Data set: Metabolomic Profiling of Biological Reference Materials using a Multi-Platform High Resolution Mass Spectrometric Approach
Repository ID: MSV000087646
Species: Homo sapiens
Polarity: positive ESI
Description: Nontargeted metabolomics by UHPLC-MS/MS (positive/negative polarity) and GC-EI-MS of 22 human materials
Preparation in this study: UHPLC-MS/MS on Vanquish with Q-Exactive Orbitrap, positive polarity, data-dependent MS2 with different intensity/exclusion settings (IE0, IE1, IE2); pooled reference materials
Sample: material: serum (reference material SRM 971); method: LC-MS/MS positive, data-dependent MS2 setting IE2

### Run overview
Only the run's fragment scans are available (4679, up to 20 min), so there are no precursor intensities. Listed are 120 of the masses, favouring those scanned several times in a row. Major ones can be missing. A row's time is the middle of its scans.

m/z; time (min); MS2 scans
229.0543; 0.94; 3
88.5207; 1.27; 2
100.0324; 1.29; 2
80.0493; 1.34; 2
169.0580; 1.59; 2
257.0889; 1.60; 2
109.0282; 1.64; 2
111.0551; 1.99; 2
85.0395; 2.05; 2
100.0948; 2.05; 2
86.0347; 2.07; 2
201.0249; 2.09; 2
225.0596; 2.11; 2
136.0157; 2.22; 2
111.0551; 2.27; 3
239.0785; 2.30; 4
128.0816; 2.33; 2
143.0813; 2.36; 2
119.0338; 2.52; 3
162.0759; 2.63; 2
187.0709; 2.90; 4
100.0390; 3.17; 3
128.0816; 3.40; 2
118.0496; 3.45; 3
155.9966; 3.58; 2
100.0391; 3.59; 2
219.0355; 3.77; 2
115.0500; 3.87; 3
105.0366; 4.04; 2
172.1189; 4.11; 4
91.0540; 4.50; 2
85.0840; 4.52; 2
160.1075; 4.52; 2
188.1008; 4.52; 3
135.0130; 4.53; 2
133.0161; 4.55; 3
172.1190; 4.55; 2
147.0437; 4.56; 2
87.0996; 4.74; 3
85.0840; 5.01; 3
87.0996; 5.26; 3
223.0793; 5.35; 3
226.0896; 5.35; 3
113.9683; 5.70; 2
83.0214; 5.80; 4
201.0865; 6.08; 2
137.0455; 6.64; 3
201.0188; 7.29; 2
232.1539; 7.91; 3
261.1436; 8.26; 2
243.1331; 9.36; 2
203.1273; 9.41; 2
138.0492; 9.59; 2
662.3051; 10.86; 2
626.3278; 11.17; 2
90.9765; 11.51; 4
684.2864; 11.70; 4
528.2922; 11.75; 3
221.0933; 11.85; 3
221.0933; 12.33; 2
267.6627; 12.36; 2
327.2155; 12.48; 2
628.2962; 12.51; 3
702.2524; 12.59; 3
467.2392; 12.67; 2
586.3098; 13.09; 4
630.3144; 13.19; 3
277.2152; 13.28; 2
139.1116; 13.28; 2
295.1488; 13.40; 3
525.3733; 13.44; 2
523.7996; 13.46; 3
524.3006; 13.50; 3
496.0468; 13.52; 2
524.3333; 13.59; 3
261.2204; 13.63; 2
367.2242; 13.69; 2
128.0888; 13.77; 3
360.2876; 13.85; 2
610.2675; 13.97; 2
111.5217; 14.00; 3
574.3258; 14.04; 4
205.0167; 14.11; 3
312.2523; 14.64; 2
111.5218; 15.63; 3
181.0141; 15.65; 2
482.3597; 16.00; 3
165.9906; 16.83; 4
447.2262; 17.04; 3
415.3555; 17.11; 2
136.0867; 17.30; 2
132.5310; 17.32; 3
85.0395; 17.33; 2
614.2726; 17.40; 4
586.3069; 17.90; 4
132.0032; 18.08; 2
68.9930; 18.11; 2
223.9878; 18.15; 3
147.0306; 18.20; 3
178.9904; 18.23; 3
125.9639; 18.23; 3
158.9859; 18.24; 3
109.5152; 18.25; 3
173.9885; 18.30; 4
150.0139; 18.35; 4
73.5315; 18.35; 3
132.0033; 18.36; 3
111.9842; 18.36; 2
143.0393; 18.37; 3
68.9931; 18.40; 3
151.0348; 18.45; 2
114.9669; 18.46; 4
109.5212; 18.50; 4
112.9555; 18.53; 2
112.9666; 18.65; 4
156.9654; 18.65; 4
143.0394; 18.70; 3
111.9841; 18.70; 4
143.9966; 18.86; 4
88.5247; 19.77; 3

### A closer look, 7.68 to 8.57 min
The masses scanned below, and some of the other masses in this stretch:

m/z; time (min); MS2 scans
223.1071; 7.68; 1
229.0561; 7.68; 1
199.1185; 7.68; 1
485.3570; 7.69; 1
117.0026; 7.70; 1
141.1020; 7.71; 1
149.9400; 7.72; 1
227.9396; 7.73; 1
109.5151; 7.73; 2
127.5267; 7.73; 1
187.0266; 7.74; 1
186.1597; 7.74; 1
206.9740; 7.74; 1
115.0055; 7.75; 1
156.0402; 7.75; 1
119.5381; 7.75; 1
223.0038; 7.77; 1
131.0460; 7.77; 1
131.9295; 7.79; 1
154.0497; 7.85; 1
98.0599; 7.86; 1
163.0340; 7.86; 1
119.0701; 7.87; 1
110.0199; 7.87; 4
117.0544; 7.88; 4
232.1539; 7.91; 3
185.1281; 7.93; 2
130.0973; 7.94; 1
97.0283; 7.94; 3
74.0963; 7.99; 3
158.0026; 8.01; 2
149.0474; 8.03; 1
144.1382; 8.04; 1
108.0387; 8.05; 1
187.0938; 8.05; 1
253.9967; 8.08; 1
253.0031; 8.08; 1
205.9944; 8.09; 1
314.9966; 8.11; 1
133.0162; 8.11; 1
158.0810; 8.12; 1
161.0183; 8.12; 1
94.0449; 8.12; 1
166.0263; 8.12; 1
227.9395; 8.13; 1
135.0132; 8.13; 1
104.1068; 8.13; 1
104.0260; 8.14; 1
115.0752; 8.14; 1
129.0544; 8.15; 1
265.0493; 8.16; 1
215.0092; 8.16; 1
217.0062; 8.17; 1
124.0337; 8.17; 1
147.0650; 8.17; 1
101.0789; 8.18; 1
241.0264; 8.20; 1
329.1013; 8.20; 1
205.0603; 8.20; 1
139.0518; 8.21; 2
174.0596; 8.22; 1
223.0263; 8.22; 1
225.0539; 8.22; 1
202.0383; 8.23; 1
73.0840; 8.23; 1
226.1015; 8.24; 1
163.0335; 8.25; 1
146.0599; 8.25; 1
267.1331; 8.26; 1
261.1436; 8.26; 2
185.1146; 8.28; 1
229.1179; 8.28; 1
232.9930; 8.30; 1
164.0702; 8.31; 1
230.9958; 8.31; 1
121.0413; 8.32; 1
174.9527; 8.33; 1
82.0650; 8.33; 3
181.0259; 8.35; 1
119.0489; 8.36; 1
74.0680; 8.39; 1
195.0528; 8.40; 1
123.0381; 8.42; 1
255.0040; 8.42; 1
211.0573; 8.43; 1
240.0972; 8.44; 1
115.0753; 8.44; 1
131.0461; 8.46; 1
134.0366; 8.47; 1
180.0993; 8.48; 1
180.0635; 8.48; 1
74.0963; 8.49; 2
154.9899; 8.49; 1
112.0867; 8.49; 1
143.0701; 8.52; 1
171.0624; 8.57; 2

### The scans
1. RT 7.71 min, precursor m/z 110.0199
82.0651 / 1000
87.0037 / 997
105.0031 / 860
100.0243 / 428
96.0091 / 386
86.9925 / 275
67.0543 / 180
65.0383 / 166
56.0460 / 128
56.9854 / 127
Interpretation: Reads as inorganic or metal-containing ion. This scan alone may not settle the call. Confidence 0.90.

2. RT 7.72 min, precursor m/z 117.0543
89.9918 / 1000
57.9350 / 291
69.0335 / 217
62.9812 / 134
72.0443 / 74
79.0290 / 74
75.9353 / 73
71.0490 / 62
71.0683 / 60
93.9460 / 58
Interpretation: Ion formula C5H9O3+; adduct and structure open. This scan alone may not settle the call.

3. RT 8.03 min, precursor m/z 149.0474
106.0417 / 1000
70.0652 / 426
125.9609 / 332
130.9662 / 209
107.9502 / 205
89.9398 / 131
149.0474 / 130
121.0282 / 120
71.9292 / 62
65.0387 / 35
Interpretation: Losses from the precursor: HNCO to 106.0417. Fragments with one fitting formula: 70.0652 C4H8N+.

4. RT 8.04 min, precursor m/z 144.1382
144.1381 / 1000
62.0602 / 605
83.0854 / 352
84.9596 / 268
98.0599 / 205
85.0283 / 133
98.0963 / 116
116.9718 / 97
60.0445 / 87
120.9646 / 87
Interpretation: Losses from the precursor: C2H6O to 98.0963. Fragment formulas: 98.0963 C6H12N+, 83.0854 C6H11+, 62.0602 C2H8NO+, 60.0445 C2H6NO+. [M+H]+ of C8H17NO; best candidate, uncertain: 2-(cyclohexylamino)ethanol, OCCNC1CCCCC1. Confidence 0.52.
Ranked candidates for C8H17NO [M+H]+:
- 2-(cyclohexylamino)ethanol, OCCNC1CCCCC1 (52%)
- none of these (48%)

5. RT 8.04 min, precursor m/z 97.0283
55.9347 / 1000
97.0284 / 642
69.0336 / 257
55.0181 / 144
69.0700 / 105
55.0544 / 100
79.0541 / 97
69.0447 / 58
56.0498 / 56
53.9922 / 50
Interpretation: Losses from the precursor: CO to 69.0336, C2H2O to 55.0181. Peaks explained: 69.0336 C4H5O+, 55.0181 C3H3O+. Best ion formula, uncertain: C5H5O2+.

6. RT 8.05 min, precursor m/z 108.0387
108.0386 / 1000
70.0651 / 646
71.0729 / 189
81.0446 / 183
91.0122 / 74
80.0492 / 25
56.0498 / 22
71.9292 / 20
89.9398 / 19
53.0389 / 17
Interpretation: Losses from the precursor: NH3 to 91.0122.

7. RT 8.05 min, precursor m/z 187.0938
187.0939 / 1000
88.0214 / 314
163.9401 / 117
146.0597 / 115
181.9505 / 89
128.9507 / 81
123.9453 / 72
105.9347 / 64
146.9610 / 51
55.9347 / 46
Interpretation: Unassigned.

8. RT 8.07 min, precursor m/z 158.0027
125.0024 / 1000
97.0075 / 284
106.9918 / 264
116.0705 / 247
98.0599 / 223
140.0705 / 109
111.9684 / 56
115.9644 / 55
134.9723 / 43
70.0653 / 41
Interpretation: No annotation.

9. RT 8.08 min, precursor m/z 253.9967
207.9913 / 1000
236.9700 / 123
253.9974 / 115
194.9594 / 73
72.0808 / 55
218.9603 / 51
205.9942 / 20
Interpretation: Losses from the precursor: NH3 to 236.9700, CH2O2 to 207.9913. Ranked ion formulas (unconfirmed): C8H10KNO4P+ 0.83; C3H10N3NaO5PS+ 0.16. If right, neutral C8H10NO4P, [M+K]+.

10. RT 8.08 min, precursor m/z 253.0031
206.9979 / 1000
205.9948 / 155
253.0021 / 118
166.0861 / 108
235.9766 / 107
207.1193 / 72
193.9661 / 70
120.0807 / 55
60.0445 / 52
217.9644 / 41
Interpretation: Losses from the precursor: NH3 to 235.9766, CH2O2 to 206.9979.

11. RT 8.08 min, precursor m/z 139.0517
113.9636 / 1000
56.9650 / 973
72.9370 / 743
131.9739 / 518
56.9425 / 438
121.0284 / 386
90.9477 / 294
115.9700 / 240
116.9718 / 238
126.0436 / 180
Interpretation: Reads as inorganic or metal-containing ion. Confidence 0.80.

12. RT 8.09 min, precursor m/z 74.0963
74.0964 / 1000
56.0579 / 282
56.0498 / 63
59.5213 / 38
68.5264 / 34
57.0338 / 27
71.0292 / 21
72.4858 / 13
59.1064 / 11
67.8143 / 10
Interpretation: Best ion formula, uncertain: C4H12N+.

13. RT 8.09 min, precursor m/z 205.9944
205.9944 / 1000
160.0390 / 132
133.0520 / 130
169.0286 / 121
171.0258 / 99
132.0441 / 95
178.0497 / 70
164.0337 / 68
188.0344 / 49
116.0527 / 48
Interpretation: Unassigned.

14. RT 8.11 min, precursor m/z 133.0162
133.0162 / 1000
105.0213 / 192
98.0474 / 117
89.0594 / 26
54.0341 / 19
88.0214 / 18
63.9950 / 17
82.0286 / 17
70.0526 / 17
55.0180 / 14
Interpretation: Losses from the precursor: CO to 105.0213. Peaks explained: 105.0213 C3H6ClN2+, 63.9950 CH3ClN+, 54.0341 C3H4N+. Best ion formula, uncertain: C4H6ClN2O+. Confidence 0.65.
Ranked candidates for C4H5ClN2O [M+H]+:
- 2-chloro-5-methyl-4H-pyrazol-3-one, CC1=NN(Cl)C(=O)C1 (18%)
- 1-chloro-5-iminopyrrolidin-2-one, N=C1CCC(=O)N1Cl (15%)
- none of these (67%)

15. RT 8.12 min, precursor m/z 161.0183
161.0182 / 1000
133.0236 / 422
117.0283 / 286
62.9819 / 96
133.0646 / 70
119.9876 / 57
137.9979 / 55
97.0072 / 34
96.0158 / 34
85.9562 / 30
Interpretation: Losses from the precursor: CO to 133.0236, CO2 to 117.0283.

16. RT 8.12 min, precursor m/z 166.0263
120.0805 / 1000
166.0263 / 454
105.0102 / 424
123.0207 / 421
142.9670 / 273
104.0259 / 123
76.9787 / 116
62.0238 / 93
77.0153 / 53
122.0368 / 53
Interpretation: Losses from the precursor: HNCO to 123.0207.

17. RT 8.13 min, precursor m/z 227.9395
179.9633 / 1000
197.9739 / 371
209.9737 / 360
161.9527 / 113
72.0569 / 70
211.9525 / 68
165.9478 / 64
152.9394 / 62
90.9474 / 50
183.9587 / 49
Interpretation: Reads as inorganic or metal-containing ion. Confidence 0.80.

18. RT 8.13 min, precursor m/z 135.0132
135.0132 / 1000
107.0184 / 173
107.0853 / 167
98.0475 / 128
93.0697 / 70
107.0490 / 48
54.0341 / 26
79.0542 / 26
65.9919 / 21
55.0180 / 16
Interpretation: Losses from the precursor: CO to 107.0184. Fragments with one fitting formula: 55.0180 C3H3O+.

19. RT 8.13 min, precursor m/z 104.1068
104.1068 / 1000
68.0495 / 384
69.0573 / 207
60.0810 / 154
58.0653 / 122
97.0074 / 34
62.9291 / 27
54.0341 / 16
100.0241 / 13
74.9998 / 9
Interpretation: Losses from the precursor: C2H6O to 58.0653. Peaks explained: 60.0810 C3H10N+, 58.0653 C3H8N+. Ion formula C5H14NO+; adduct and structure open.

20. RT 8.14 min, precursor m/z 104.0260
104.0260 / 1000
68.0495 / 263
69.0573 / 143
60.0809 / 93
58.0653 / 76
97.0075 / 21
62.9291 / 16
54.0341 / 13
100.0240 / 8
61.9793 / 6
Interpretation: Losses from the precursor: HCl to 68.0495. Fragments with one fitting formula: 68.0495 C4H6N+.

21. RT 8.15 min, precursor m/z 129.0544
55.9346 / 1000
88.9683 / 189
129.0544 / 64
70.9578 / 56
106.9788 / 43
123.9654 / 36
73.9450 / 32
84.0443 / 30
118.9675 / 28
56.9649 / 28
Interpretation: Best ion formula, uncertain: C6H9O3+. Much of the strong signal is not assigned to this ion.

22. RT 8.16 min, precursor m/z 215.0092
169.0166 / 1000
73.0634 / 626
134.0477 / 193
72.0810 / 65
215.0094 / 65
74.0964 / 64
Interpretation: Unassigned.

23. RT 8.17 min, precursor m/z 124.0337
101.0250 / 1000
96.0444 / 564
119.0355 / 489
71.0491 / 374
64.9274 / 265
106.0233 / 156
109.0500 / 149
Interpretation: Losses from the precursor: H2O to 106.0233.

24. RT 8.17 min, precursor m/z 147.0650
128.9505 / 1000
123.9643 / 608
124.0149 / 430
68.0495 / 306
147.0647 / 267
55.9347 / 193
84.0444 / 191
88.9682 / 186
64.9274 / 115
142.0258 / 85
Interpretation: Best ion formula, uncertain: C6H11O4+. Much of the strong signal is not assigned to this ion.

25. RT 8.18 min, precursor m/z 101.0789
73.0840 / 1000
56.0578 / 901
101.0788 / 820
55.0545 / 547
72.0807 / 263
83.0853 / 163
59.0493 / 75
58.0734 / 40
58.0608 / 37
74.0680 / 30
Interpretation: Losses from the precursor: CO to 73.0840, CH3NO to 56.0578. Ion formula C5H10NO+; adduct and structure open. The selected precursor is its M+1 isotope peak.

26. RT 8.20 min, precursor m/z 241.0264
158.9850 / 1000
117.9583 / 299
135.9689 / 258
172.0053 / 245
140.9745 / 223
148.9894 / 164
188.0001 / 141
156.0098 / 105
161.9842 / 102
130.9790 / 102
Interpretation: Reads as inorganic or metal-containing ion. Confidence 0.80.

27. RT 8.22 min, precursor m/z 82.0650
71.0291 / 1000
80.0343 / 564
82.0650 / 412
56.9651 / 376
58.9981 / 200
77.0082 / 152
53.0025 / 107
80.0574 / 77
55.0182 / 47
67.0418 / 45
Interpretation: Ion formula C5H8N+; adduct and structure open. This ion alone may not settle the call. Much of the strong signal is not assigned to this ion.

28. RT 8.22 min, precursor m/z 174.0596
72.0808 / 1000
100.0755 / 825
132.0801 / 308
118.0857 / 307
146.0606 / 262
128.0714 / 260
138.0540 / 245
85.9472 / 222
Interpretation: Fragments with one fitting formula: 100.0755 C5H10NO+, 72.0808 C4H10N+.

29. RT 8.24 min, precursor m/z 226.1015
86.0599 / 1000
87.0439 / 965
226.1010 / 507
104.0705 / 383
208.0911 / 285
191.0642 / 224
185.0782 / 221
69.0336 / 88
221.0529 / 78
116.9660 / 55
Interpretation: Losses from the precursor: H2O to 208.0911, H2O + NH3 to 191.0642. Fragments with one fitting formula: 86.0599 C4H8NO+, 69.0336 C4H5O+.

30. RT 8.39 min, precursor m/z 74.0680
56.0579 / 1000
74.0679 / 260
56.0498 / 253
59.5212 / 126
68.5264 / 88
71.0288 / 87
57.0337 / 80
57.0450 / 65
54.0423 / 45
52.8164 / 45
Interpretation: Losses from the precursor: H2O to 56.0579. Ion formula C4H9O+; adduct and structure open. The selected precursor is its M+1 isotope peak.

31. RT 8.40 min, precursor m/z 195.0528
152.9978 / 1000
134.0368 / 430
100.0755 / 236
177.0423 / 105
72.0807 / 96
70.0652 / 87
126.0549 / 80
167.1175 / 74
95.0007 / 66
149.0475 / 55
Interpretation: Losses from the precursor: H2O to 177.0423. Fragments with one fitting formula: 126.0549 C6H8NO2+, 100.0755 C5H10NO+, 72.0807 C4H10N+, 70.0652 C4H8N+.

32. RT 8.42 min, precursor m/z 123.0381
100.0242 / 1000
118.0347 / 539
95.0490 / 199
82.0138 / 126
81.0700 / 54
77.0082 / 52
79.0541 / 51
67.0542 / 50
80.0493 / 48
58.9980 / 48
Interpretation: No confident match or formula.

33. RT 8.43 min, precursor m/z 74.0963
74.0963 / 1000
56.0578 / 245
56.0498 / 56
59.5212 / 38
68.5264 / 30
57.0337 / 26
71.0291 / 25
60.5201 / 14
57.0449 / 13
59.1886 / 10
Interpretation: Best ion formula, uncertain: C4H12N+.

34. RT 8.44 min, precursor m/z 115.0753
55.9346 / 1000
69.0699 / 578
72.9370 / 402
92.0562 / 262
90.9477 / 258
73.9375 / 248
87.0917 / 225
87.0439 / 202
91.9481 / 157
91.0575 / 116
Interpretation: Losses from the precursor: C2H4 to 87.0439, CH2O2 to 69.0699. Likely formula C6H10O2 ([M+H]+, ion C6H11O2+). Much of the strong signal is not assigned to this ion.

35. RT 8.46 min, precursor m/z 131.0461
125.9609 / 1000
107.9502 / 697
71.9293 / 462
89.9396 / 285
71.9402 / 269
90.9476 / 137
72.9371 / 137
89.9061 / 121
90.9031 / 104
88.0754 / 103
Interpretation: Reads as inorganic or metal-containing ion. Confidence 0.80.

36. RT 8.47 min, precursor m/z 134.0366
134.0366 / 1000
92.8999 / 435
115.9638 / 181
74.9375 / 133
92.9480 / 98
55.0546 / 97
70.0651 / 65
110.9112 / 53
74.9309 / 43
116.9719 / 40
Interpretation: Fragments with one fitting formula: 70.0651 C4H8N+, 55.0546 C4H7+.

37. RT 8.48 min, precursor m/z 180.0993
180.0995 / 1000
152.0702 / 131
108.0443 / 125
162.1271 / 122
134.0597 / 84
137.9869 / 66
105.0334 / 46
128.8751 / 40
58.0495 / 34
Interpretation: Ion formula C8H15NNaO2+; adduct and structure open. This ion alone may not settle the call.

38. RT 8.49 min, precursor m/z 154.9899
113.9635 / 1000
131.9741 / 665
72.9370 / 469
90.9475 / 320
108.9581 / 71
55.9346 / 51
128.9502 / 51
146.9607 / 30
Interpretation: Reads as inorganic or metal-containing ion. Confidence 0.80.

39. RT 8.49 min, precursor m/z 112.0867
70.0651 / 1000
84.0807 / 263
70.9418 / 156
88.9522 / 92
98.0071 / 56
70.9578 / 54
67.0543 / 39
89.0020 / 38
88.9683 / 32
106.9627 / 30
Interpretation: Likely formula C5H9N3 ([M+H]+, ion C5H10N3+). Confidence 0.71.
Ranked candidates for C5H9N3 [M+H]+:
- 2,5-dihydropyrrole-1-carboximidamide, N=C(N)N1CC=CC1 (18%)
- pyrrolidin-2-ylcyanamide, N#CNC1CCCN1 (18%)
- none of these (64%)

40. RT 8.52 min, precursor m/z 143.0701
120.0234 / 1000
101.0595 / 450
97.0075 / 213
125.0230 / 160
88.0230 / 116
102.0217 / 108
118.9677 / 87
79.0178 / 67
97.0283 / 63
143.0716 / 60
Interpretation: Losses from the precursor: C2H2O to 101.0595. Ion formula C7H11O3+; adduct and structure open. This scan alone may not settle the call.

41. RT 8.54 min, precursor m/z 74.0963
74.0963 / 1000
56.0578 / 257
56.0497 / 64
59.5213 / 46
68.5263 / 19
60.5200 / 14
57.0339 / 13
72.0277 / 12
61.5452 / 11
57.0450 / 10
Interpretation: Best ion formula, uncertain: C4H12N+.

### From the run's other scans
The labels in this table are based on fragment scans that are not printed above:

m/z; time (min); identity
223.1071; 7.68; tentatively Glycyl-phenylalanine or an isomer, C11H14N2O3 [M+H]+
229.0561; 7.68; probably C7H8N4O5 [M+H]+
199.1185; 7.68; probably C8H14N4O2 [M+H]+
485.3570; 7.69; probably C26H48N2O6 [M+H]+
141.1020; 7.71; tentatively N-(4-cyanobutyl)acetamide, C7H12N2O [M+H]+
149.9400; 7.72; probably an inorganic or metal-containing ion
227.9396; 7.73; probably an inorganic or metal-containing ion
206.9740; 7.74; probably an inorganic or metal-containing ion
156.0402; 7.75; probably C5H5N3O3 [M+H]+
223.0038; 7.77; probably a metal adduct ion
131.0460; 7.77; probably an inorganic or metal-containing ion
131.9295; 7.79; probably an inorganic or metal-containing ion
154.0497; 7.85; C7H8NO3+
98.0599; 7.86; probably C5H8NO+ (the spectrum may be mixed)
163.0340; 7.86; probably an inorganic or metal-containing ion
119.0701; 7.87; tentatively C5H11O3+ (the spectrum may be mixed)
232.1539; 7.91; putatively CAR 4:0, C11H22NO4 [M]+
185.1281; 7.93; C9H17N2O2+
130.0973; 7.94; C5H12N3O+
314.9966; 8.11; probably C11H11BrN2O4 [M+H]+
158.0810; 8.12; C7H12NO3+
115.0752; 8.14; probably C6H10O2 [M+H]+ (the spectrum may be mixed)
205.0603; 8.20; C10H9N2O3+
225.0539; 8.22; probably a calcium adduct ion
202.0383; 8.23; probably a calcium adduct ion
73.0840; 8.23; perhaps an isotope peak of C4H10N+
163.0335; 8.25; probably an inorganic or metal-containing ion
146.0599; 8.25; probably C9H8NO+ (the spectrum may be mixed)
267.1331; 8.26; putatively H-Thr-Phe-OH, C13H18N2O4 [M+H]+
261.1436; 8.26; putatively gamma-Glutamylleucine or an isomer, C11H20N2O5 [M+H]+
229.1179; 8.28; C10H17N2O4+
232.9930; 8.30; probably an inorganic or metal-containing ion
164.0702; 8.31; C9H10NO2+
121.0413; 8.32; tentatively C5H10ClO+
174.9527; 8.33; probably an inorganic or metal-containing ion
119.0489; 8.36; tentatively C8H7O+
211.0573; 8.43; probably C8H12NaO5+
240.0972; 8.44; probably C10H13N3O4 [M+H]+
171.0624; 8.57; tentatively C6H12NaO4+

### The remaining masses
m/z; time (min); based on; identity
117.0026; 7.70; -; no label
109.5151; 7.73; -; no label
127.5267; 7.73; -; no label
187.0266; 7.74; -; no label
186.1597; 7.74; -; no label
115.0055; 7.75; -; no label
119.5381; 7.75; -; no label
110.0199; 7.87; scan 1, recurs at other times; probably an inorganic or metal-containing ion (perhaps background, or a peak's tail)
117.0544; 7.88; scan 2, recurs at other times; probably C5H9O3+ (perhaps background, or a peak's tail)
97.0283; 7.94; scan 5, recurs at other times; tentatively C5H5O2+ (perhaps background, or a peak's tail)
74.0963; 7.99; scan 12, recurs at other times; tentatively C4H12N+ (perhaps background, or a peak's tail)
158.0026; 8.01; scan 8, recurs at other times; no label (perhaps background, or a peak's tail)
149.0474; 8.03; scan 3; no label
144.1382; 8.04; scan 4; tentatively 2-(cyclohexylamino)ethanol, C8H17NO [M+H]+, usually a lab contaminant
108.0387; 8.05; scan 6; no label
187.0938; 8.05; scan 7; no label
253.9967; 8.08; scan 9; no label
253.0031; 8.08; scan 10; no label
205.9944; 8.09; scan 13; no label
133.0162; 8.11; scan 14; tentatively C4H6ClN2O+
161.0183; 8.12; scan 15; no label
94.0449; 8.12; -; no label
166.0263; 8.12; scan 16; no label
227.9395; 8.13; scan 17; probably an inorganic or metal-containing ion
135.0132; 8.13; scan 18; no label
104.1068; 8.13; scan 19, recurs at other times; probably C5H14NO+ (perhaps background, or a peak's tail)
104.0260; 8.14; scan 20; no label
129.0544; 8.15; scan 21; tentatively C6H9O3+ (the spectrum may be mixed)
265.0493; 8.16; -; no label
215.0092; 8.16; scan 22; no label
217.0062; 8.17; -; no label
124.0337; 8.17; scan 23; no label
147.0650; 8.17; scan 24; tentatively C6H11O4+ (the spectrum may be mixed)
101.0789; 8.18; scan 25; perhaps an isotope peak of C5H10NO+
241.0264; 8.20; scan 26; probably an inorganic or metal-containing ion
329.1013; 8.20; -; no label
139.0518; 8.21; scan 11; probably an inorganic or metal-containing ion
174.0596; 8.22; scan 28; no label
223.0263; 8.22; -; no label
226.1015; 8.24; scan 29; no label
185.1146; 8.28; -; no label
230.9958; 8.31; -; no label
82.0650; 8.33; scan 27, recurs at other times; probably C5H8N+ (the spectrum may be mixed) (perhaps background, or a peak's tail)
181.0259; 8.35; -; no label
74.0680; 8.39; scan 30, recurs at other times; perhaps an isotope peak of C4H9O+ (perhaps background, or a peak's tail)
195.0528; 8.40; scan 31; no label
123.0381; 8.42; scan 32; no label
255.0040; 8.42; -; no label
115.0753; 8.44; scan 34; probably C6H10O2 [M+H]+ (the spectrum may be mixed)
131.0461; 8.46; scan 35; probably an inorganic or metal-containing ion
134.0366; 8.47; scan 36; no label
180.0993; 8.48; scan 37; probably C8H15NNaO2+
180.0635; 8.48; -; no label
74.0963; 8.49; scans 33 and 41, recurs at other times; tentatively C4H12N+ (perhaps background, or a peak's tail)
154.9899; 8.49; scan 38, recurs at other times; probably an inorganic or metal-containing ion (perhaps background, or a peak's tail)
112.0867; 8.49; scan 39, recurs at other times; probably C5H9N3 [M+H]+ (perhaps background, or a peak's tail)
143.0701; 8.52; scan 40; probably C7H11O3+